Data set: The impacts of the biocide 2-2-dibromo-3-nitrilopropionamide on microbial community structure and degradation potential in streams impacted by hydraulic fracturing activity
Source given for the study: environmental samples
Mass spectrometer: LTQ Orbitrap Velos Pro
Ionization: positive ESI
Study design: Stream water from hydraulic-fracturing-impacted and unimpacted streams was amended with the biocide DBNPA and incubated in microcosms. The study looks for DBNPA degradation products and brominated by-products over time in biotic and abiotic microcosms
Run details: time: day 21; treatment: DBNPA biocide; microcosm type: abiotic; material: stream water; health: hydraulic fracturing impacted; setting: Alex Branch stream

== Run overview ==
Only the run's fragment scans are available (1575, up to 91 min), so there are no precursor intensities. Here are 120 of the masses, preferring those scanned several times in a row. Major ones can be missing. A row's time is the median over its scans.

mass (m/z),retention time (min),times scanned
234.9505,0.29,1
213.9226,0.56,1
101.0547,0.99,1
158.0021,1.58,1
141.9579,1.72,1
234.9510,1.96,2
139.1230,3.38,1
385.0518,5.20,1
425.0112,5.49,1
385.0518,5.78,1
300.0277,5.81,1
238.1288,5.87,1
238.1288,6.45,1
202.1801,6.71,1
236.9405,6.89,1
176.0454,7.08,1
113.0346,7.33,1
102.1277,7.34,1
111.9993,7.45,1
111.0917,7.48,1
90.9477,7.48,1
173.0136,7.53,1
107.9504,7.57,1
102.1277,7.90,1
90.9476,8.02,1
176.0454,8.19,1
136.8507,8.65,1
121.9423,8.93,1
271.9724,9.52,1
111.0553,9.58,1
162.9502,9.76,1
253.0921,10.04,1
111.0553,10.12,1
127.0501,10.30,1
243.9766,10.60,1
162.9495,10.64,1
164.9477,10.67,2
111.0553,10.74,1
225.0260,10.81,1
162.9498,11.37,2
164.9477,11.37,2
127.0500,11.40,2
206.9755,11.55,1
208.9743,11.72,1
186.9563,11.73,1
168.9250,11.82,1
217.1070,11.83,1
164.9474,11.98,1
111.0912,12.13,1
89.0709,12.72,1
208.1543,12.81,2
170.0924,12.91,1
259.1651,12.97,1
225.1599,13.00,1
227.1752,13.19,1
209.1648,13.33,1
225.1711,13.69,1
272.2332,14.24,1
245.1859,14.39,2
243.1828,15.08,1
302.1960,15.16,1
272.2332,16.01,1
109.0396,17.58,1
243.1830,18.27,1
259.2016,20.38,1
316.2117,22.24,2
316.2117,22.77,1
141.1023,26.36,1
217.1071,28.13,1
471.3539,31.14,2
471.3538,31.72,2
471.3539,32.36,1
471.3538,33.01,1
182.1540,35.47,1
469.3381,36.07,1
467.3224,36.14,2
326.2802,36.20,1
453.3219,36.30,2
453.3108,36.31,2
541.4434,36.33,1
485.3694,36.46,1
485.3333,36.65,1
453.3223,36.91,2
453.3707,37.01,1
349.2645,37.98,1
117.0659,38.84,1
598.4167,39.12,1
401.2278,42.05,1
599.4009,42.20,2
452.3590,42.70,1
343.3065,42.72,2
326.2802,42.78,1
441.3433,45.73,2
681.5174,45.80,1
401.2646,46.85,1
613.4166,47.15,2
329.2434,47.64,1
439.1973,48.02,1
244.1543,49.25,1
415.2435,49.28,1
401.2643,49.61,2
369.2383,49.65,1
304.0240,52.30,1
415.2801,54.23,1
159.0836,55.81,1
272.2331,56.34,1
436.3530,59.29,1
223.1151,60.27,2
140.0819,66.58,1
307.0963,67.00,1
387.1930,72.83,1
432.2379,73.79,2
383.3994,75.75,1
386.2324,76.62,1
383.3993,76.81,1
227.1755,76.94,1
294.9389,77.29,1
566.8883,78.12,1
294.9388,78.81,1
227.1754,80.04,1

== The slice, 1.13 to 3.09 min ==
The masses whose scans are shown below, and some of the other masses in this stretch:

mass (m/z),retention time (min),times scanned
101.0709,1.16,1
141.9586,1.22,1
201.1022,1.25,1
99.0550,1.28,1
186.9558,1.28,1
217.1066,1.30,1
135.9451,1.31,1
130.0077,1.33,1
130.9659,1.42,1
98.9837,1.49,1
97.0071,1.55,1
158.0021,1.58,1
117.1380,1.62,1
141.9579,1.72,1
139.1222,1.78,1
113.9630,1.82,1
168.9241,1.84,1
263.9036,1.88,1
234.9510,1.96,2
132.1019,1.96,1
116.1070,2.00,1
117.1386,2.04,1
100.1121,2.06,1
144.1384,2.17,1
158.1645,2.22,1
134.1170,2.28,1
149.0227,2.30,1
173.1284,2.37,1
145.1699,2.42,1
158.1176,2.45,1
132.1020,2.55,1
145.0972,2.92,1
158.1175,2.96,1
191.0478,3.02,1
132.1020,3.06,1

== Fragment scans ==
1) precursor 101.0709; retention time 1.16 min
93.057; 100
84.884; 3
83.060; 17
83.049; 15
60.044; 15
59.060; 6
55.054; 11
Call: Best ion formula, uncertain: C4H9N2O+. The call may need more than this one scan. Much of the strong signal is not assigned to this ion.

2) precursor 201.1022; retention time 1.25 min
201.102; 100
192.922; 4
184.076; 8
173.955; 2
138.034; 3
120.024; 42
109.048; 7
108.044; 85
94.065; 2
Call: Best structure, with high confidence: 4,4`-Oxydianiline, Nc1ccc(Oc2ccc(N)cc2)cc1 (C12H12N2O, [M+H]+). (p = 0.92).
Ranked candidates for C12H12N2O [M+H]+: 4,4`-Oxydianiline, Nc1ccc(Oc2ccc(N)cc2)cc1 (92%); other (8%)
Fragment ions: 108.044 = C6H6NO+ (C6H7N lost); 184.076 = C12H10NO+ (NH3 lost); 201.102 = C12H13N2O+ precursor

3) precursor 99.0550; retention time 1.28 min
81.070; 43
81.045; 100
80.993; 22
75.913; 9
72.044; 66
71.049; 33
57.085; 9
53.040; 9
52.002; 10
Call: Likely formula C4H6N2O ([M+H]+, ion C4H7N2O+). (p = 0.99).
Ranked candidates for C4H6N2O [M+H]+: 1H-imidazol-5-ylmethanol, OCc1cnc[nH]1 (20%); 4,5-dihydropyrimidin-5-ol, OC1C=NC=NC1 (9%); N-(cyanomethyl)acetamide, CC(=O)NCC#N (3%); other (68%)
Fragment ions: 72.044 = C3H6NO+ (HCN lost); 81.045 = C4H5N2+ (H2O lost)

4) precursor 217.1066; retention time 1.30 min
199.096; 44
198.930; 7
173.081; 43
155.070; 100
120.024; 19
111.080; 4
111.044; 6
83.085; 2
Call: Best ion formula, uncertain: C10H17O5+. The call may need more than this one scan. (p = 0.80).
Ranked candidates: bis(2-hydroxyethyl) hexanedioate, O=C(CCCCC(=O)OCCO)OCCO as [M+H-H2O]+ (10%); Lactone G (AA-DEG), O=C1CCCCC(=O)OCCOCCO1 as [M+H]+ (10%); 6-[2-(2-hydroxyethoxy)ethoxy]-6-oxohexanoic acid, O=C(O)CCCCC(=O)OCCOCCO as [M+H-H2O]+ (7%); other (73%)
Fragment ions: 111.044 = C6H7O2+; 111.080 = C7H11O+; 155.070 = C8H11O3+ (C2H6O2 lost); 173.081 = C8H13O4+ (C2H4O lost); 199.096 = C10H15O4+ (H2O lost)

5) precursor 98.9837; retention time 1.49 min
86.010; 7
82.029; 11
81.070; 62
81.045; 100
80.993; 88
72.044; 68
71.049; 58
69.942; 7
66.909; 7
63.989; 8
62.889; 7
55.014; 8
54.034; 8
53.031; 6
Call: No formula scored well. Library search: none.

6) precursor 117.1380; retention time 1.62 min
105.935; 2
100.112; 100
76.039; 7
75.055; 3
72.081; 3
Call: Likely formula C6H16N2 ([M+H]+, ion C6H17N2+). (p = 0.97). Class: Organonitrogen compounds.
Ranked candidates for C6H16N2 [M+H]+: 1,6-Hexanediamine, NCCCCCCN (7%); 2-ethylbutane-1,3-diamine, CCC(CN)C(C)N (4%); N',N'-diethylethane-1,2-diamine, CCN(CC)CCN (3%); other (86%)
Fragment ions: 100.112 = C6H14N+ (NH3 lost)

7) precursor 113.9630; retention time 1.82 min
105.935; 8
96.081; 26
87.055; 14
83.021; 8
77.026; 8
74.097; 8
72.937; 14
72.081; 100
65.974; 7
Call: No formula scored well. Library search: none.

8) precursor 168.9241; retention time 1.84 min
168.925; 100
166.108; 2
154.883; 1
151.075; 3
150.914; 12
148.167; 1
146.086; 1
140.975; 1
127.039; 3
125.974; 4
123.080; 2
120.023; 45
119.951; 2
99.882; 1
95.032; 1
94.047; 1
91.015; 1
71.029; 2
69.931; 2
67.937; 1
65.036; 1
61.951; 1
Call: Reads as iron adduct ion (FeCH5O4S+). This scan alone may not settle the call. (p = 0.64)

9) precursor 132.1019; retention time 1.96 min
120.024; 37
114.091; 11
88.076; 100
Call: Likely formula C6H13NO2 ([M+H]+, ion C6H14NO2+). (p = 0.87).
Ranked candidates for C6H13NO2 [M+H]+: 4-(2-Hydroxyethyl)morpholine, OCCN1CCOCC1 (42%); other (58%)
Fragment ions: 88.076 = C4H10NO+ (C2H4O lost); 114.091 = C6H12NO+ (H2O lost)

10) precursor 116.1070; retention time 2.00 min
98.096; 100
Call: Ion formula C6H14NO+; adduct and structure open. (p = 1.00).
Fragment ions: 98.096 = C6H12N+ (H2O lost)

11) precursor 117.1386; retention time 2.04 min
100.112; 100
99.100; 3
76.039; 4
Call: Likely formula C6H16N2 ([M+H]+, ion C6H17N2+). (p = 0.96). Class: Organonitrogen compounds.
Ranked candidates for C6H16N2 [M+H]+: 1,6-Hexanediamine, NCCCCCCN (18%); other (82%)
Fragment ions: 100.112 = C6H14N+ (NH3 lost)

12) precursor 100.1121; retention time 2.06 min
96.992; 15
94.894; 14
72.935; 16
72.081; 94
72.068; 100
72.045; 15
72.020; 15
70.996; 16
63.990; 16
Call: Likely formula C6H13N ([M+H]+, ion C6H14N+). Much of the strong signal is not assigned to this ion.

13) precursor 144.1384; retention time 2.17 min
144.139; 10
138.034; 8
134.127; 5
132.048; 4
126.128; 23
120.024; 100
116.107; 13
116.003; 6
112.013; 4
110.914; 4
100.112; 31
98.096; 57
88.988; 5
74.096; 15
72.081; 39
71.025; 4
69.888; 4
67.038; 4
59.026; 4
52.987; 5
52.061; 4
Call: Likely formula C8H17NO ([M+H]+, ion C8H18NO+). This scan alone may not settle the call. (p = 0.84).
Fragment ions: 72.081 = C4H10N+ (C4H8O lost); 74.096 = C4H12N+ (C4H6O lost); 98.096 = C6H12N+ (C2H6O lost); 100.112 = C6H14N+ (C2H4O lost); 116.107 = C6H14NO+ (C2H4 lost); 126.128 = C8H16N+ (H2O lost); 144.139 = C8H18NO+ precursor

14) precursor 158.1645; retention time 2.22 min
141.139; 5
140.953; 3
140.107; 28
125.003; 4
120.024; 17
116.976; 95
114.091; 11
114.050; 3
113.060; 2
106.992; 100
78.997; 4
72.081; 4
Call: Best ion formula, uncertain: C8H20N3+. The call may need more than this one scan. Much of the strong signal is not assigned to this ion.

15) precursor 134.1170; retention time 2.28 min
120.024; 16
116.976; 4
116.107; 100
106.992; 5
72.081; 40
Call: Likely formula C6H15NO2 ([M+H]+, ion C6H16NO2+). (p = 0.98). Class: Organonitrogen compounds.
Fragment ions: 72.081 = C4H10N+ (C2H6O2 lost); 116.107 = C6H14NO+ (H2O lost)

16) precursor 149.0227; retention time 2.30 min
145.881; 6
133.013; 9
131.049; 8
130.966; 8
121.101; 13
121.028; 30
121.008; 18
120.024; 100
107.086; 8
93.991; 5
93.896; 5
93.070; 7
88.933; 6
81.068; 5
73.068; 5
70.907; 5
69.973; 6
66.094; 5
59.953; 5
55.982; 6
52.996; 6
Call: No formula scored well. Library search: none.

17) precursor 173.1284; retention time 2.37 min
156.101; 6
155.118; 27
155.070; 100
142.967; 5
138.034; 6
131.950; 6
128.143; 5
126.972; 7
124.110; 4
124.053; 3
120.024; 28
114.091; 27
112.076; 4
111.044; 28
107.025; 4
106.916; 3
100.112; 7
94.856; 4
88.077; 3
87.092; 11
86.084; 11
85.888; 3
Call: Likely formula C8H16N2O2 ([M+H]+, ion C8H17N2O2+). Much of the strong signal is not assigned to this ion.

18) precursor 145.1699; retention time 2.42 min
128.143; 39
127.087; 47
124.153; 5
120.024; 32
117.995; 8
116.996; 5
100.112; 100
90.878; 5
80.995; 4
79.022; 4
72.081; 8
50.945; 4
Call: Best ion formula, uncertain: C8H21N2+. The call may need more than this one scan. (p = 0.84).
Fragment ions: 72.081 = C4H10N+ (C4H11N lost); 100.112 = C6H14N+ (C2H7N lost); 128.143 = C8H18N+ (NH3 lost)

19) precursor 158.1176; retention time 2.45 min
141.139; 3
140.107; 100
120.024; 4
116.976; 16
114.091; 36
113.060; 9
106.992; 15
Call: Likely formula C8H15NO2 ([M+H]+, ion C8H16NO2+). (p = 0.89).
Fragment ions: 113.060 = C6H9O2+ (C2H7N lost); 114.091 = C6H12NO+ (C2H4O lost); 140.107 = C8H14NO+ (H2O lost)

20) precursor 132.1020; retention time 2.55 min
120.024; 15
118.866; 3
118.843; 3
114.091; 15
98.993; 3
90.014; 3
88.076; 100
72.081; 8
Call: Likely formula C6H13NO2 ([M+H]+, ion C6H14NO2+). (p = 0.95).
Fragment ions: 72.081 = C4H10N+ (C2H4O2 lost); 88.076 = C4H10NO+ (C2H4O lost); 114.091 = C6H12NO+ (H2O lost)

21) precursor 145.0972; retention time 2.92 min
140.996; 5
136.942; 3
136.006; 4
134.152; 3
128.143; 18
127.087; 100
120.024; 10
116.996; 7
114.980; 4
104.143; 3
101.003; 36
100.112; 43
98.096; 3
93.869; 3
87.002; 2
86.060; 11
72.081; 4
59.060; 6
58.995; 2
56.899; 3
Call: Best ion formula, uncertain: C6H13N2O2+. The call may need more than this one scan. (p = 0.82).
Fragment ions: 59.060 = C2H7N2+ (C4H6O2 lost); 86.060 = C4H8NO+ (C2H5NO lost); 127.087 = C6H11N2O+ (H2O lost)

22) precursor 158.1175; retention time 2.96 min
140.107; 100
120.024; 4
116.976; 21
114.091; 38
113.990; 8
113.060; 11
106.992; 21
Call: Likely formula C8H15NO2 ([M+H]+, ion C8H16NO2+). (p = 0.89).
Fragment ions: 113.060 = C6H9O2+ (C2H7N lost); 114.091 = C6H12NO+ (C2H4O lost); 140.107 = C8H14NO+ (H2O lost)

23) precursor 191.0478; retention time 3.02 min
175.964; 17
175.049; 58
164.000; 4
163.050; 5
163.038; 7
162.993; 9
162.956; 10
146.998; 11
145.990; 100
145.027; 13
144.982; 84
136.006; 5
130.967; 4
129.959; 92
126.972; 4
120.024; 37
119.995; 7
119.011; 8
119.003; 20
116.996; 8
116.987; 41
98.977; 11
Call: Reads as metal adduct ion. (p = 0.59)

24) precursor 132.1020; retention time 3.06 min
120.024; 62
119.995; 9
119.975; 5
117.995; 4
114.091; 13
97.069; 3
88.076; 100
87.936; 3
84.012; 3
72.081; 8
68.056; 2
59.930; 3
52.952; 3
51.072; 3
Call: Best ion formula, uncertain: C6H14NO2+. The call may need more than this one scan. (p = 0.83).
Ranked candidates for C6H13NO2 [M+H]+: 4-(2-Hydroxyethyl)morpholine, OCCN1CCOCC1 (30%); other (70%)
Fragment ions: 72.081 = C4H10N+ (C2H4O2 lost); 88.076 = C4H10NO+ (C2H4O lost); 114.091 = C6H12NO+ (H2O lost)

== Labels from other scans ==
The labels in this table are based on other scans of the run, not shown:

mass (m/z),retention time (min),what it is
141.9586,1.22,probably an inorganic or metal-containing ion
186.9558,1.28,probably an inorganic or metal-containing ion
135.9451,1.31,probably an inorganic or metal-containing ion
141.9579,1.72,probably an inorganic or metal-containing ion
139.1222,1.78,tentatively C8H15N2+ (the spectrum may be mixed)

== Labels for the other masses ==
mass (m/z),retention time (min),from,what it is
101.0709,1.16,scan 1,tentatively C4H9N2O+ (the spectrum may be mixed)
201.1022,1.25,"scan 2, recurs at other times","4,4`-Oxydianiline, C12H12N2O [M+H]+, usually a lab contaminant (perhaps background, or a peak's tail)"
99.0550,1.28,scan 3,probably C4H6N2O [M+H]+
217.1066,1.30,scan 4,tentatively C10H17O5+
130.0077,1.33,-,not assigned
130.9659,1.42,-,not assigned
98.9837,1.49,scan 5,not assigned
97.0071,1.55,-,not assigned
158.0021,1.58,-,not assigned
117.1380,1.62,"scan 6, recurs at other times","probably C6H16N2 [M+H]+ (perhaps background, or a peak's tail)"
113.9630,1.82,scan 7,not assigned
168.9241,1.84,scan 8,probably an iron adduct ion
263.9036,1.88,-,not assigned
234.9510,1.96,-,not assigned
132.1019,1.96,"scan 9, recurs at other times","probably C6H13NO2 [M+H]+ (perhaps background, or a peak's tail)"
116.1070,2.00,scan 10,C6H14NO+
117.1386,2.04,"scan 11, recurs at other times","probably C6H16N2 [M+H]+ (perhaps background, or a peak's tail)"
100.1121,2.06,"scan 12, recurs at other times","probably C6H13N [M+H]+ (the spectrum may be mixed) (perhaps background, or a peak's tail)"
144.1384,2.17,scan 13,probably C8H17NO [M+H]+
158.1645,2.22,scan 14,tentatively C8H20N3+ (the spectrum may be mixed)
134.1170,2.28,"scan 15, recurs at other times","probably C6H15NO2 [M+H]+ (perhaps background, or a peak's tail)"
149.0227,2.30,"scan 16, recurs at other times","not assigned (perhaps background, or a peak's tail)"
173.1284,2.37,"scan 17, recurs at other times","probably C8H16N2O2 [M+H]+ (the spectrum may be mixed) (perhaps background, or a peak's tail)"
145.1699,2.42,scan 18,tentatively C8H21N2+
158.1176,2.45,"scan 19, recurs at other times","probably C8H15NO2 [M+H]+ (perhaps background, or a peak's tail)"
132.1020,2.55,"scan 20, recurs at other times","probably C6H13NO2 [M+H]+ (perhaps background, or a peak's tail)"
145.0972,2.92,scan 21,tentatively C6H13N2O2+
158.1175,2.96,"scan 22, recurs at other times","probably C8H15NO2 [M+H]+ (perhaps background, or a peak's tail)"
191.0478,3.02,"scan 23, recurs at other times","probably a metal adduct ion (perhaps background, or a peak's tail)"
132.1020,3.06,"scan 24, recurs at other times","tentatively C6H14NO2+ (perhaps background, or a peak's tail)"